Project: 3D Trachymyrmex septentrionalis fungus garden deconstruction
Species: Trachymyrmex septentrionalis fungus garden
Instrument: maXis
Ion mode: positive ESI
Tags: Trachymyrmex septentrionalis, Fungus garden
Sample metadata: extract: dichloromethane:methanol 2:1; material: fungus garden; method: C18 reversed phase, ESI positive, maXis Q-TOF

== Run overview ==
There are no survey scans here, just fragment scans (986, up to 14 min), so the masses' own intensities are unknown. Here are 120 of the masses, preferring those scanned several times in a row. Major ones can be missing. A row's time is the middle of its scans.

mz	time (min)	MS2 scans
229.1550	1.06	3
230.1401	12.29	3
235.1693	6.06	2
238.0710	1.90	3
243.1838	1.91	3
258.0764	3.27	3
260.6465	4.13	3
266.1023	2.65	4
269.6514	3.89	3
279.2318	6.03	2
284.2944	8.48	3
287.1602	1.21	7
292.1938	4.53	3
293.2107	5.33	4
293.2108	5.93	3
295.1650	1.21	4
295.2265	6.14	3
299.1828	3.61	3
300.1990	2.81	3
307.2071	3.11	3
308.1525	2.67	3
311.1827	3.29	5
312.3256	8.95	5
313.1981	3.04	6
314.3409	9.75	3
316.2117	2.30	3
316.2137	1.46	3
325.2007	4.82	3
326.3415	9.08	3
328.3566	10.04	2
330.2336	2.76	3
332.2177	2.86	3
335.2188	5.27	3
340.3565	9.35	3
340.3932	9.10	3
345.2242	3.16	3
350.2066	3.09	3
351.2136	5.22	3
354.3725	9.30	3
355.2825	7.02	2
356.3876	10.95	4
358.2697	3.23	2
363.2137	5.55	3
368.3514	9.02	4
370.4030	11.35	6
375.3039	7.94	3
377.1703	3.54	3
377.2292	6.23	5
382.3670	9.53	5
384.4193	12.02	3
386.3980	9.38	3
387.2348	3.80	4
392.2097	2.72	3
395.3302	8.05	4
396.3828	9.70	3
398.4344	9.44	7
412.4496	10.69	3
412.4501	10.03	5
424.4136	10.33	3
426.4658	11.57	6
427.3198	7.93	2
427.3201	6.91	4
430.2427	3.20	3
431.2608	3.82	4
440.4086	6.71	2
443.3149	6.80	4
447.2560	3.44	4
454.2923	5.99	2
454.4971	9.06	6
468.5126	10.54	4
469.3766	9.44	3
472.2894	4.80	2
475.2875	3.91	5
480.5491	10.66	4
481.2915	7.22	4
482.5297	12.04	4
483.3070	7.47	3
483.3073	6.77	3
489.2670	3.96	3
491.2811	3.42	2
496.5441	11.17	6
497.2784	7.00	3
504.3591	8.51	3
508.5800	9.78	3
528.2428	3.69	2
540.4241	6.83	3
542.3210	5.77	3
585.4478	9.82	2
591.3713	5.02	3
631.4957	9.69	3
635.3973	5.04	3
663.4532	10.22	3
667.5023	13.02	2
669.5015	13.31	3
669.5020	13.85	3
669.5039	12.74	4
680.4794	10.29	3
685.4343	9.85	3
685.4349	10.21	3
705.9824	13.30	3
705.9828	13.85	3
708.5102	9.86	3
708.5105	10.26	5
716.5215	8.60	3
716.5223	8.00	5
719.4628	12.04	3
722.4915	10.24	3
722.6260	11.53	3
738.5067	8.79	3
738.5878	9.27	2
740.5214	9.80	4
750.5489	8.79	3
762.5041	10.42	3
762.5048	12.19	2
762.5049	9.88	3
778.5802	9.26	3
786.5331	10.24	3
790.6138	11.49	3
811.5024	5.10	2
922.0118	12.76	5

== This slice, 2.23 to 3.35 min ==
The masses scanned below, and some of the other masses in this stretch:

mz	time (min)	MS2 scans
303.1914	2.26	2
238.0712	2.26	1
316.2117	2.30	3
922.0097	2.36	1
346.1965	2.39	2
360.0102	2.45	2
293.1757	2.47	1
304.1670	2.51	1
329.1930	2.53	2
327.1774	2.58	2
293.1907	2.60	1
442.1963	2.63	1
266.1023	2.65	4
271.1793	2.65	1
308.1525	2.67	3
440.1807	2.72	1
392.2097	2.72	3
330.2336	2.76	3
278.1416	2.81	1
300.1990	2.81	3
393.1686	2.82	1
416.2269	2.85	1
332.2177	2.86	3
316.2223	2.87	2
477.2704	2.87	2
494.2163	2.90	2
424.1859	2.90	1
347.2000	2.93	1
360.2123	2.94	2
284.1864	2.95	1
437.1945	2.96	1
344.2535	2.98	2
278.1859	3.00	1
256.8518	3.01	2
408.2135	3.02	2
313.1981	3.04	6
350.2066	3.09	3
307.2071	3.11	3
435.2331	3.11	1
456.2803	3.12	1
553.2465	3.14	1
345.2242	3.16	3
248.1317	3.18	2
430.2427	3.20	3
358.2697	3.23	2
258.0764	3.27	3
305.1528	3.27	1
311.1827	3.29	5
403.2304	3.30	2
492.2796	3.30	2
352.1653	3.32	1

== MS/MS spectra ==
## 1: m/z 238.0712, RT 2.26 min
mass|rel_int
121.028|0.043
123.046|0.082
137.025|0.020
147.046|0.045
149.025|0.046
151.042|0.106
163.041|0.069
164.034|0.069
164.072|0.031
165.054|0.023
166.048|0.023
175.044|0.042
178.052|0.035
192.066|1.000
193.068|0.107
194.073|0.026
Ion C11H12NO5+, likely [M+H]+ of C11H11NO5; structure open. (p = 0.97).
Peak assignments:
  121.028 C7H5O2+
  147.046 C9H7O2+ (loss of C2H5NO3)
  149.025 C8H5O3+ (loss of C3H7NO2)
  192.066 C10H10NO3+ (loss of CH2O2)
Ranked candidates for C11H11NO5 [M+H]+:
  0.19 CC(C(=O)O)N1Cc2c(O)cc(O)cc2C1=O (in silico)
  0.81 something else

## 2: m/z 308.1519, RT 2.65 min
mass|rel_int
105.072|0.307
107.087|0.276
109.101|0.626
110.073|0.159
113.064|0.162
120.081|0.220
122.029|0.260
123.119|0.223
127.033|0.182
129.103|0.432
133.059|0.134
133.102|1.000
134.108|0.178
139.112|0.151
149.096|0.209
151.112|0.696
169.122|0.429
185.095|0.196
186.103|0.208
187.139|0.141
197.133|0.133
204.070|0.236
Ion C13H26NO5S+, likely [M+H]+ of C13H25NO5S; structure open. This scan alone may not settle the call. (p = 0.86).
Peak assignments:
  107.087 C8H11+
  109.101 C8H13+
  120.081 C8H10N+
  133.102 C10H13+
  139.112 C9H15O+
  149.096 C10H13O+
  151.112 C10H15O+
  204.070 C8H14NO3S+

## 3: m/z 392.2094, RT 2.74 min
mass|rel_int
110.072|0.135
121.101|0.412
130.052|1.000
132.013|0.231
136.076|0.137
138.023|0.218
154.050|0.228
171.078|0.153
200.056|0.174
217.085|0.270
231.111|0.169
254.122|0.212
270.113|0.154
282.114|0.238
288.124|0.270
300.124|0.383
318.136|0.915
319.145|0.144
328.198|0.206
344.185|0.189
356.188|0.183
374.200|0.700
Ion formula probably C18H34NO6S+. (p = 0.51).
Peak assignments:
  121.101 C9H13+
  136.076 C8H10NO+
  138.023 C3H8NO3S+
  154.050 C7H8NO3+
  200.056 C8H10NO5+
  318.136 C14H24NO5S+ (loss of C4H10O)
  356.188 C18H30NO4S+ (loss of 2 H2O)
  374.200 C18H32NO5S+ (loss of H2O)

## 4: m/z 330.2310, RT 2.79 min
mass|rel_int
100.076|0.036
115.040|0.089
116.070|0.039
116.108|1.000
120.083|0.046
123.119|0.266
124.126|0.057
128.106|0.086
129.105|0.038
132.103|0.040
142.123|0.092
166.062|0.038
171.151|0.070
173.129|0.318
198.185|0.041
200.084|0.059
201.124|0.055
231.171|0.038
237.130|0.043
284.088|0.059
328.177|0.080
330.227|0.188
Small ions: 171.151 C9H19N2O+, 116.108 C6H14NO+, 115.040 C5H7O3+.

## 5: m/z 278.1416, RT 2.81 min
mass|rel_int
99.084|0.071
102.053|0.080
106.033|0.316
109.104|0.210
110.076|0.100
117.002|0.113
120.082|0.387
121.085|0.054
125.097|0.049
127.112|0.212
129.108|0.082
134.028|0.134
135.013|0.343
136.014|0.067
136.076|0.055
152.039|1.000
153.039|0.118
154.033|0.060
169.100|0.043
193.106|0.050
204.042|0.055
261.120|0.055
Ion C12H24NO4S+, likely [M+H]+ of C12H23NO4S; structure open. (p = 0.93).
Peak assignments:
  106.033 C3H8NOS+
  117.002 C4H5O2S+
  120.082 C8H10N+
  125.097 C8H13O+
  127.112 C8H15O+
  134.028 C4H8NO2S+
  136.076 C8H10NO+
  152.039 C4H10NO3S+
Ranked candidates for C12H23NO4S [M+H]+:
  0.16 CCCCCCCC(=O)S(=O)CCC(N)C(=O)O (in silico)
  0.84 something else

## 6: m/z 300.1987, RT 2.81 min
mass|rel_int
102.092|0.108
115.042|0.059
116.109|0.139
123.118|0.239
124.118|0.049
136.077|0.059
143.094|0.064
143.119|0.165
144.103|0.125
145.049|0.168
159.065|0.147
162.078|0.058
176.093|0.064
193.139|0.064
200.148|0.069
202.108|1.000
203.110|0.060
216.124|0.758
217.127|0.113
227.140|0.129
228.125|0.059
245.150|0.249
Small ions: 144.103 C7H14NO2+, 136.077 C8H10NO+, 123.118 C9H15+, 102.092 C5H12NO+.

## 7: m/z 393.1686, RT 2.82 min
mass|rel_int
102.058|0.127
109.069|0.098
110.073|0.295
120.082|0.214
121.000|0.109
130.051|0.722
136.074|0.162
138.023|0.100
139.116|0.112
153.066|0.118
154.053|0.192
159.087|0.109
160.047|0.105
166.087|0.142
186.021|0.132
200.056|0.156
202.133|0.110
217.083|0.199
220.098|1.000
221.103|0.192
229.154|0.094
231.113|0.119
Ion C16H29N2O7S+, likely [M+H]+ of C16H28N2O7S; structure open. This scan alone may not settle the call. (p = 0.82).
Peak assignments:
  120.082 C8H10N+
  130.051 C5H8NO3+
  138.023 C3H8NO3S+
  153.066 C7H9N2O2+
  166.087 C9H12NO2+
  200.056 C8H10NO5+
  217.083 C8H13N2O5+
  229.154 C11H21N2O3+
  231.113 C13H15N2O2+

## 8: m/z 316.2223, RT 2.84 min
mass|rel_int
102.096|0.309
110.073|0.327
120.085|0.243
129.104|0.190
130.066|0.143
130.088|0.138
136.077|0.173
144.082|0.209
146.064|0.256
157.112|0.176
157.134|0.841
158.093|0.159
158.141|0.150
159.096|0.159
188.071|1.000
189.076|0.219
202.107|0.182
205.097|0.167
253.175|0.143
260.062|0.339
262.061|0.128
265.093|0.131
Small ions: 157.134 C8H17N2O+.

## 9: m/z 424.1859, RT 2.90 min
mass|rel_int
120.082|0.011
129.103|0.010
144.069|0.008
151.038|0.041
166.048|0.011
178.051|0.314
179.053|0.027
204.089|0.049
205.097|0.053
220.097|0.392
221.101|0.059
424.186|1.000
Ion C23H26N3O5+, likely [M+H]+ of C23H25N3O5; structure open. (p = 0.82).
Peak assignments:
  151.038 C6H5N3O2+•
  178.051 C9H8NO3+
  204.089 C11H12N2O2+•
  205.097 C11H13N2O2+
  220.097 C12H14NO3+
  424.186 C23H26N3O5+ (precursor)

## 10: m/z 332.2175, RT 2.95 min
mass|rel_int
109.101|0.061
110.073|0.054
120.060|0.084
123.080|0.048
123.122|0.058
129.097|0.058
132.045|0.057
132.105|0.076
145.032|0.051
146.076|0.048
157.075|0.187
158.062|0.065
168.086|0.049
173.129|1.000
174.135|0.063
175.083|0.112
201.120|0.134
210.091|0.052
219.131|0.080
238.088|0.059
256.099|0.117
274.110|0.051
Ion C15H30N3O5+, likely [M+H]+ of C15H29N3O5; structure open. (p = 0.81).
Peak assignments:
  109.101 C8H13+
  132.045 C8H6NO+
  168.086 C5H14NO5+
  173.129 C8H17N2O2+
Ranked candidates for C15H29N3O5 [M+H]+:
  0.15 Ser-Leu-Leu, CC(C)CC(NC(=O)C(CC(C)C)NC(=O)C(N)CO)C(=O)O
  0.12 Ser-Ile-Ile, CCC(C)C(NC(=O)C(NC(=O)C(N)CO)C(C)CC)C(=O)O
  0.08 Thr-Val-Leu, CC(C)CC(NC(=O)C(NC(=O)C(N)C(C)O)C(C)C)C(=O)O
  0.07 Ser-Ile-Leu, CCC(C)C(NC(=O)C(N)CO)C(=O)NC(CC(C)C)C(=O)O
  0.05 Ser-Leu-Ile, CCC(C)C(NC(=O)C(CC(C)C)NC(=O)C(N)CO)C(=O)O
  0.53 something else

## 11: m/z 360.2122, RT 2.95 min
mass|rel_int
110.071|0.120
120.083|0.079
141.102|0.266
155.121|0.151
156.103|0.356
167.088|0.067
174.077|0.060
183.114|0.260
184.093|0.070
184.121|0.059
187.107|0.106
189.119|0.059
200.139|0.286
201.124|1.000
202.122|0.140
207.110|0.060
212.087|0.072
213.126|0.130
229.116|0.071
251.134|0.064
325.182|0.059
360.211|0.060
Ion C16H30N3O6+, likely [M+H]+ of C16H29N3O6; structure open. (p = 0.71).
Peak assignments:
  110.071 C5H8N3+
  141.102 C7H13N2O+
  156.103 C8H14NO2+
  174.077 C7H12NO4+
  183.114 C9H15N2O2+
  184.093 C4H14N3O5+
  200.139 C9H18N3O2+
  201.124 C9H17N2O3+
  202.122 C13H16NO+
  212.087 C5H14N3O6+
  213.126 C13H15N3+•
  360.211 C16H30N3O6+ (precursor)

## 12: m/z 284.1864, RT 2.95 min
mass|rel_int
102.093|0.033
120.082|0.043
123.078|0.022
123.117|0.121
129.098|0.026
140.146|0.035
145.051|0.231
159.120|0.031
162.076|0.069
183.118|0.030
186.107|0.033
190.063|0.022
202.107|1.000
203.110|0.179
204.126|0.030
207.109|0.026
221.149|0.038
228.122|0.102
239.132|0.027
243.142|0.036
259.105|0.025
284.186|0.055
Ion formula probably C15H26NO4+. This scan alone may not settle the call. (p = 0.85).
Peak assignments:
  120.082 C8H10N+
  123.117 C9H15+
  145.051 C6H9O4+
  162.076 C6H12NO4+
  202.107 C9H16NO4+ (loss of C6H10)
  284.186 C15H26NO4+ (precursor)

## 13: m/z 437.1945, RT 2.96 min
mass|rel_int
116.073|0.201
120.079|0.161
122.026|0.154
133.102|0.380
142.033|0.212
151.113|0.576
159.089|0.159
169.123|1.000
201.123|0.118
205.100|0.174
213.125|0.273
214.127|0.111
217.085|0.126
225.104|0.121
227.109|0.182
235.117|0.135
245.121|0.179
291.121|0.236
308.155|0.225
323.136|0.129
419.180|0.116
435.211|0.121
Ion formula probably C18H33N2O8S+. This scan alone may not settle the call. (p = 0.78).
Peak assignments:
  133.102 C10H13+
  142.033 C6H8NOS+
  151.113 C10H15O+
  169.123 C10H17O2+
  201.123 C9H17N2O3+
  213.125 C10H17N2O3+
  225.104 C14H13N2O+
  235.117 C14H19OS+
  245.121 C12H21O3S+
  291.121 C11H19N2O7+
  308.155 C13H26NO5S+
  323.136 C16H21NO6+•

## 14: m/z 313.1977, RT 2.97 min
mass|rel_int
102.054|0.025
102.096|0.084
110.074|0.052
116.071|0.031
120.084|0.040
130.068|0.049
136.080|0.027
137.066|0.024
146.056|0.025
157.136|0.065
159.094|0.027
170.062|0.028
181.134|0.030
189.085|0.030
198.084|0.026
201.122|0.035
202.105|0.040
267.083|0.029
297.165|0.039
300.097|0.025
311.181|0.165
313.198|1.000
Unknown.

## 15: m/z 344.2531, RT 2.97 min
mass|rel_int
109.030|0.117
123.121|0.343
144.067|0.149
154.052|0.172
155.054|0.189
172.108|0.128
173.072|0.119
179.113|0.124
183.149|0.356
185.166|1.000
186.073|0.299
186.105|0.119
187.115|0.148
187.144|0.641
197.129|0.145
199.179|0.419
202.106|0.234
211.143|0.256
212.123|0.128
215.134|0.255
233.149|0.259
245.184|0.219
Ion formula probably C17H34N3O4+. This scan alone may not settle the call.

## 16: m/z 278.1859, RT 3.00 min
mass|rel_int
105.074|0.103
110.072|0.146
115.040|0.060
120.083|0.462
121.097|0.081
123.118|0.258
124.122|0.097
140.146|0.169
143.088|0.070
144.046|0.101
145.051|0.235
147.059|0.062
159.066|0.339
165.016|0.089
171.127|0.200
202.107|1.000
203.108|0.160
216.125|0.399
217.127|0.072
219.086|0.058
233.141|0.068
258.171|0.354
Small ions: 123.118 C9H15+, 121.097 C4H13N2O2+.

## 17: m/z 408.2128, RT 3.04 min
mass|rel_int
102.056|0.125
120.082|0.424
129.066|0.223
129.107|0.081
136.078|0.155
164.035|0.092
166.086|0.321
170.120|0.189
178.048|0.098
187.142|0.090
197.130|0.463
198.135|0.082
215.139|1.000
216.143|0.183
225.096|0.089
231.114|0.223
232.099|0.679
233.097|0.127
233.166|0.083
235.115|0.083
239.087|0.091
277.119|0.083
Tentatively Glu-Ile-Phe, CCC(C)C(NC(=O)C(N)CCC(=O)O)C(=O)NC(Cc1ccccc1)C(=O)O or a related isomer (C20H29N3O6, [M+H]+). (p = 0.52).
Peak assignments:
  102.056 C4H8NO2+
  129.066 C5H9N2O2+
  164.035 C8H6NO3+
  166.086 C9H12NO2+
  197.130 C10H17N2O2+
  215.139 C10H19N2O3+
  231.114 C13H15N2O2+
  232.099 C13H14NO3+
  233.097 C17H13O+
  233.166 C14H21N2O+
  277.119 C14H17N2O4+
Ranked candidates for C20H29N3O6 [M+H]+:
  0.23 Glu-Ile-Phe, CCC(C)C(NC(=O)C(N)CCC(=O)O)C(=O)NC(Cc1ccccc1)C(=O)O
  0.05 Glu-Leu-Phe, CC(C)CC(NC(=O)C(N)CCC(=O)O)C(=O)NC(Cc1ccccc1)C(=O)O
  0.72 something else

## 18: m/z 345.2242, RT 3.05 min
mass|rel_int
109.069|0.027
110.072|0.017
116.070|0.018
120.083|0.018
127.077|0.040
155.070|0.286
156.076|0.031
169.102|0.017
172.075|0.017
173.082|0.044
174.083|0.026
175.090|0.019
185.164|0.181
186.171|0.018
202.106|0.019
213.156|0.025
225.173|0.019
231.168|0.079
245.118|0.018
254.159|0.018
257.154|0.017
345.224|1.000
Small ions: 169.102 C13H13+, 116.070 C5H10NO2+.

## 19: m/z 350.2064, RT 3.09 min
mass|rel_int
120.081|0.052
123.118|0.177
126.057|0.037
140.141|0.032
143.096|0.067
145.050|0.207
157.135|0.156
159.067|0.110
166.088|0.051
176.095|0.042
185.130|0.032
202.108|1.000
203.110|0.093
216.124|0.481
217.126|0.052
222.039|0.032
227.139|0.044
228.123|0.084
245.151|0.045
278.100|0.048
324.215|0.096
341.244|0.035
Formula candidates: C18H28N3O4+, score 0.24. Small ions: 123.118 C9H15+, 120.081 C8H10N+.

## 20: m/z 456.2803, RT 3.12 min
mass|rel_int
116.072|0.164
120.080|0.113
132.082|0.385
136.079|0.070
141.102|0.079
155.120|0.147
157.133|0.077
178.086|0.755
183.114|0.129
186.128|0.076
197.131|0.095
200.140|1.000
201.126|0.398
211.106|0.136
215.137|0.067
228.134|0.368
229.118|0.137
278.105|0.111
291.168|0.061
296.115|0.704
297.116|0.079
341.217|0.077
Ion C21H38N5O6+, likely [M+H]+ of C21H37N5O6; structure open. (p = 0.90).
Peak assignments:
  116.072 C5H10NO2+
  132.082 C9H10N+
  141.102 C7H13N2O+
  157.133 C8H17N2O+
  178.086 C10H12NO2+
  183.114 C9H15N2O2+
  186.128 C13H16N+
  200.140 C9H18N3O2+
  201.126 C12H15N3+•
  228.134 C10H18N3O3+
  229.118 C10H17N2O4+
  291.168 C11H23N4O5+
  296.115 C14H18NO6+

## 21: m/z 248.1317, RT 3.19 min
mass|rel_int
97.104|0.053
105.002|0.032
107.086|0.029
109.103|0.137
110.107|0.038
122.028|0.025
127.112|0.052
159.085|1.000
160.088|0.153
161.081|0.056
Ion formula probably C11H22NO3S+. This scan alone may not settle the call. (p = 0.80).
Peak assignments:
  127.112 C8H15O+
  159.085 C8H15OS+ (loss of C3H7NO2)

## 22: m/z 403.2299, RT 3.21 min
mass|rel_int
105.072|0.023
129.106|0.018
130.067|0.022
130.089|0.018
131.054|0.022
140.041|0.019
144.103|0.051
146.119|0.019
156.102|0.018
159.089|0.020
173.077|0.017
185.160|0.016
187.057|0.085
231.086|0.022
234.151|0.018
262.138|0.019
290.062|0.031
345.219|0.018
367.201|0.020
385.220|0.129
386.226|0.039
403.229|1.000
Losses from the precursor: H2O to 385.220. Small ions: 146.119 C7H16NO2+, 144.103 C7H14NO2+.

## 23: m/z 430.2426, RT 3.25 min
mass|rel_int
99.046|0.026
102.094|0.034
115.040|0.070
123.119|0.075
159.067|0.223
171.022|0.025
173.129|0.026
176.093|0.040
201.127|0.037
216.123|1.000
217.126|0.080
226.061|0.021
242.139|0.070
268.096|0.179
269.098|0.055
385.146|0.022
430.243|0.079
[M+H]+ of C21H35NO8, probably COC(=O)CCC(=O)OCCN1C(C)(C)CC(OC(=O)CCC(=O)OC)CC1(C)C. (p = 0.76). Likely class: Carboxylic acids and derivatives.
Peak assignments:
  115.040 C5H7O3+
  159.067 C7H11O4+
  216.123 C10H18NO4+
  242.139 C12H20NO4+
  268.096 C13H16O6+•
  430.243 C21H36NO8+ (precursor)
Ranked candidates for C21H35NO8 [M+H]+:
  0.76 COC(=O)CCC(=O)OCCN1C(C)(C)CC(OC(=O)CCC(=O)OC)CC1(C)C
  0.24 something else

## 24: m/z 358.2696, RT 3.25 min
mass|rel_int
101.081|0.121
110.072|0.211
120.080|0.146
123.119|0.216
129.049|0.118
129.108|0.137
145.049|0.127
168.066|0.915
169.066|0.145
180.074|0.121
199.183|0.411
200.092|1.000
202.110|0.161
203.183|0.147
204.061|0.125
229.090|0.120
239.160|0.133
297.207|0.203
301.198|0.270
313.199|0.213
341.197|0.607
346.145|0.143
The ion is C18H36N3O4+. This scan alone may not settle the call.

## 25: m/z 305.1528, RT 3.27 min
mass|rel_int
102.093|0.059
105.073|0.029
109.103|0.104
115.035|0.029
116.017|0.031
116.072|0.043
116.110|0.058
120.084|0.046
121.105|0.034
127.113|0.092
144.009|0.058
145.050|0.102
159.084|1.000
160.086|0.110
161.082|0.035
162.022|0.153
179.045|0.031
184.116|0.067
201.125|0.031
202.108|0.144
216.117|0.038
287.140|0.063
Ion C13H25N2O4S+, likely [M+H]+ of C13H24N2O4S; structure open. (p = 0.94).
Peak assignments:
  120.084 C5H14NS+
  127.113 C8H15O+
  145.050 C6H9O4+
  159.084 C8H15OS+
  184.116 C10H18NS+
  202.108 C9H16NO4+

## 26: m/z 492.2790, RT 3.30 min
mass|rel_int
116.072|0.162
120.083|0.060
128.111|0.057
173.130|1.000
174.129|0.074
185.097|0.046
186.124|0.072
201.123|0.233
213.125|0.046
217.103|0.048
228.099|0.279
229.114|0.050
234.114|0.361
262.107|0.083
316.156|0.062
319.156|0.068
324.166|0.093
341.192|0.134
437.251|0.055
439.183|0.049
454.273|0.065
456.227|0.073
Small ions: 174.129 C12H16N+, 116.072 C5H10NO2+.

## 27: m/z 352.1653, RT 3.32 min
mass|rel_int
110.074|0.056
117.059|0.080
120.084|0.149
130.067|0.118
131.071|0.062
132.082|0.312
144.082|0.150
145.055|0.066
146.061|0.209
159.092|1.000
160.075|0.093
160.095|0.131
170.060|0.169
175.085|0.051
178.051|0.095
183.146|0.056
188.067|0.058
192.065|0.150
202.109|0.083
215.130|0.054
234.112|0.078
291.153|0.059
C20H21N3O3, [M+H]+: Trp-Phe or an isomer (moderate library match). NC(Cc1c[nH]c2ccccc12)C(=O)NC(Cc1ccccc1)C(=O)O.
Peak assignments:
  130.067 C9H8N+
  132.082 C9H10N+
  146.061 C9H8NO+
  159.092 C10H11N2+
  160.075 C10H10NO+
  170.060 C11H8NO+

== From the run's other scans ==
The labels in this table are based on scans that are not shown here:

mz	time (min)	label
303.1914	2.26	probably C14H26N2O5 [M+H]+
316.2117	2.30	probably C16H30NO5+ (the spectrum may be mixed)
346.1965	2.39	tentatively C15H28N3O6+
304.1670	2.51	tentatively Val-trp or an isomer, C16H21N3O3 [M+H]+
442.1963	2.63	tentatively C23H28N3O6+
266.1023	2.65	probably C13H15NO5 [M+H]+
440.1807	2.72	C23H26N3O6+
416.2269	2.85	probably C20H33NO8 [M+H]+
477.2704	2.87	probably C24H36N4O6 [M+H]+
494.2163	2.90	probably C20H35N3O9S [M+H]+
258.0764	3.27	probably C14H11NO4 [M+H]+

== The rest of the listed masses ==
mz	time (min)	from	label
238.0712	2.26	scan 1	probably C11H11NO5 [M+H]+
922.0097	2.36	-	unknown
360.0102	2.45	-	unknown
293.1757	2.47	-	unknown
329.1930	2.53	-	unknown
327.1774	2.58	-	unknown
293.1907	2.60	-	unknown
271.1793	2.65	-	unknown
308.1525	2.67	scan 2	probably C13H25NO5S [M+H]+
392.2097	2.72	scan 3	tentatively C18H34NO6S+
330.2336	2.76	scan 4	unknown
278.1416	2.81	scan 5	probably C12H23NO4S [M+H]+
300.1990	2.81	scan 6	unknown
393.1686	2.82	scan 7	probably C16H28N2O7S [M+H]+
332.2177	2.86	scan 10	probably C15H29N3O5 [M+H]+
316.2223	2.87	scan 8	unknown
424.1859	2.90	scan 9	probably C23H25N3O5 [M+H]+
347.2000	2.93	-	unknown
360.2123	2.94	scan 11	probably C16H29N3O6 [M+H]+
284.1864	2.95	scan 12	tentatively C15H26NO4+
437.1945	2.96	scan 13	tentatively C18H33N2O8S+
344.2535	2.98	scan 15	tentatively C17H34N3O4+
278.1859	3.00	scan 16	unknown
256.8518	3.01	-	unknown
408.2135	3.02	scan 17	tentatively Glu-Ile-Phe or an isomer, C20H29N3O6 [M+H]+
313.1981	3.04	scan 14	unknown
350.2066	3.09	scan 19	unknown
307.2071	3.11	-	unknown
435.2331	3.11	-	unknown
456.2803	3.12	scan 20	probably C21H37N5O6 [M+H]+
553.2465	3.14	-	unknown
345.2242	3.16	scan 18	unknown
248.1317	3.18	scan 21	tentatively C11H22NO3S+
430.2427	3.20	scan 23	likely COC(=O)CCC(=O)OCCN1C(C)(C)CC(OC(=O)CCC(=O)OC)CC1(C)C, C21H35NO8 [M+H]+, usually a lab contaminant
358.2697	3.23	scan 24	probably C18H36N3O4+
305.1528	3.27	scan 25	probably C13H24N2O4S [M+H]+
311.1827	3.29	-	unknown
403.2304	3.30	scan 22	unknown
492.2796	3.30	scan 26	unknown
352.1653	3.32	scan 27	tentatively Trp-Phe or an isomer, C20H21N3O3 [M+H]+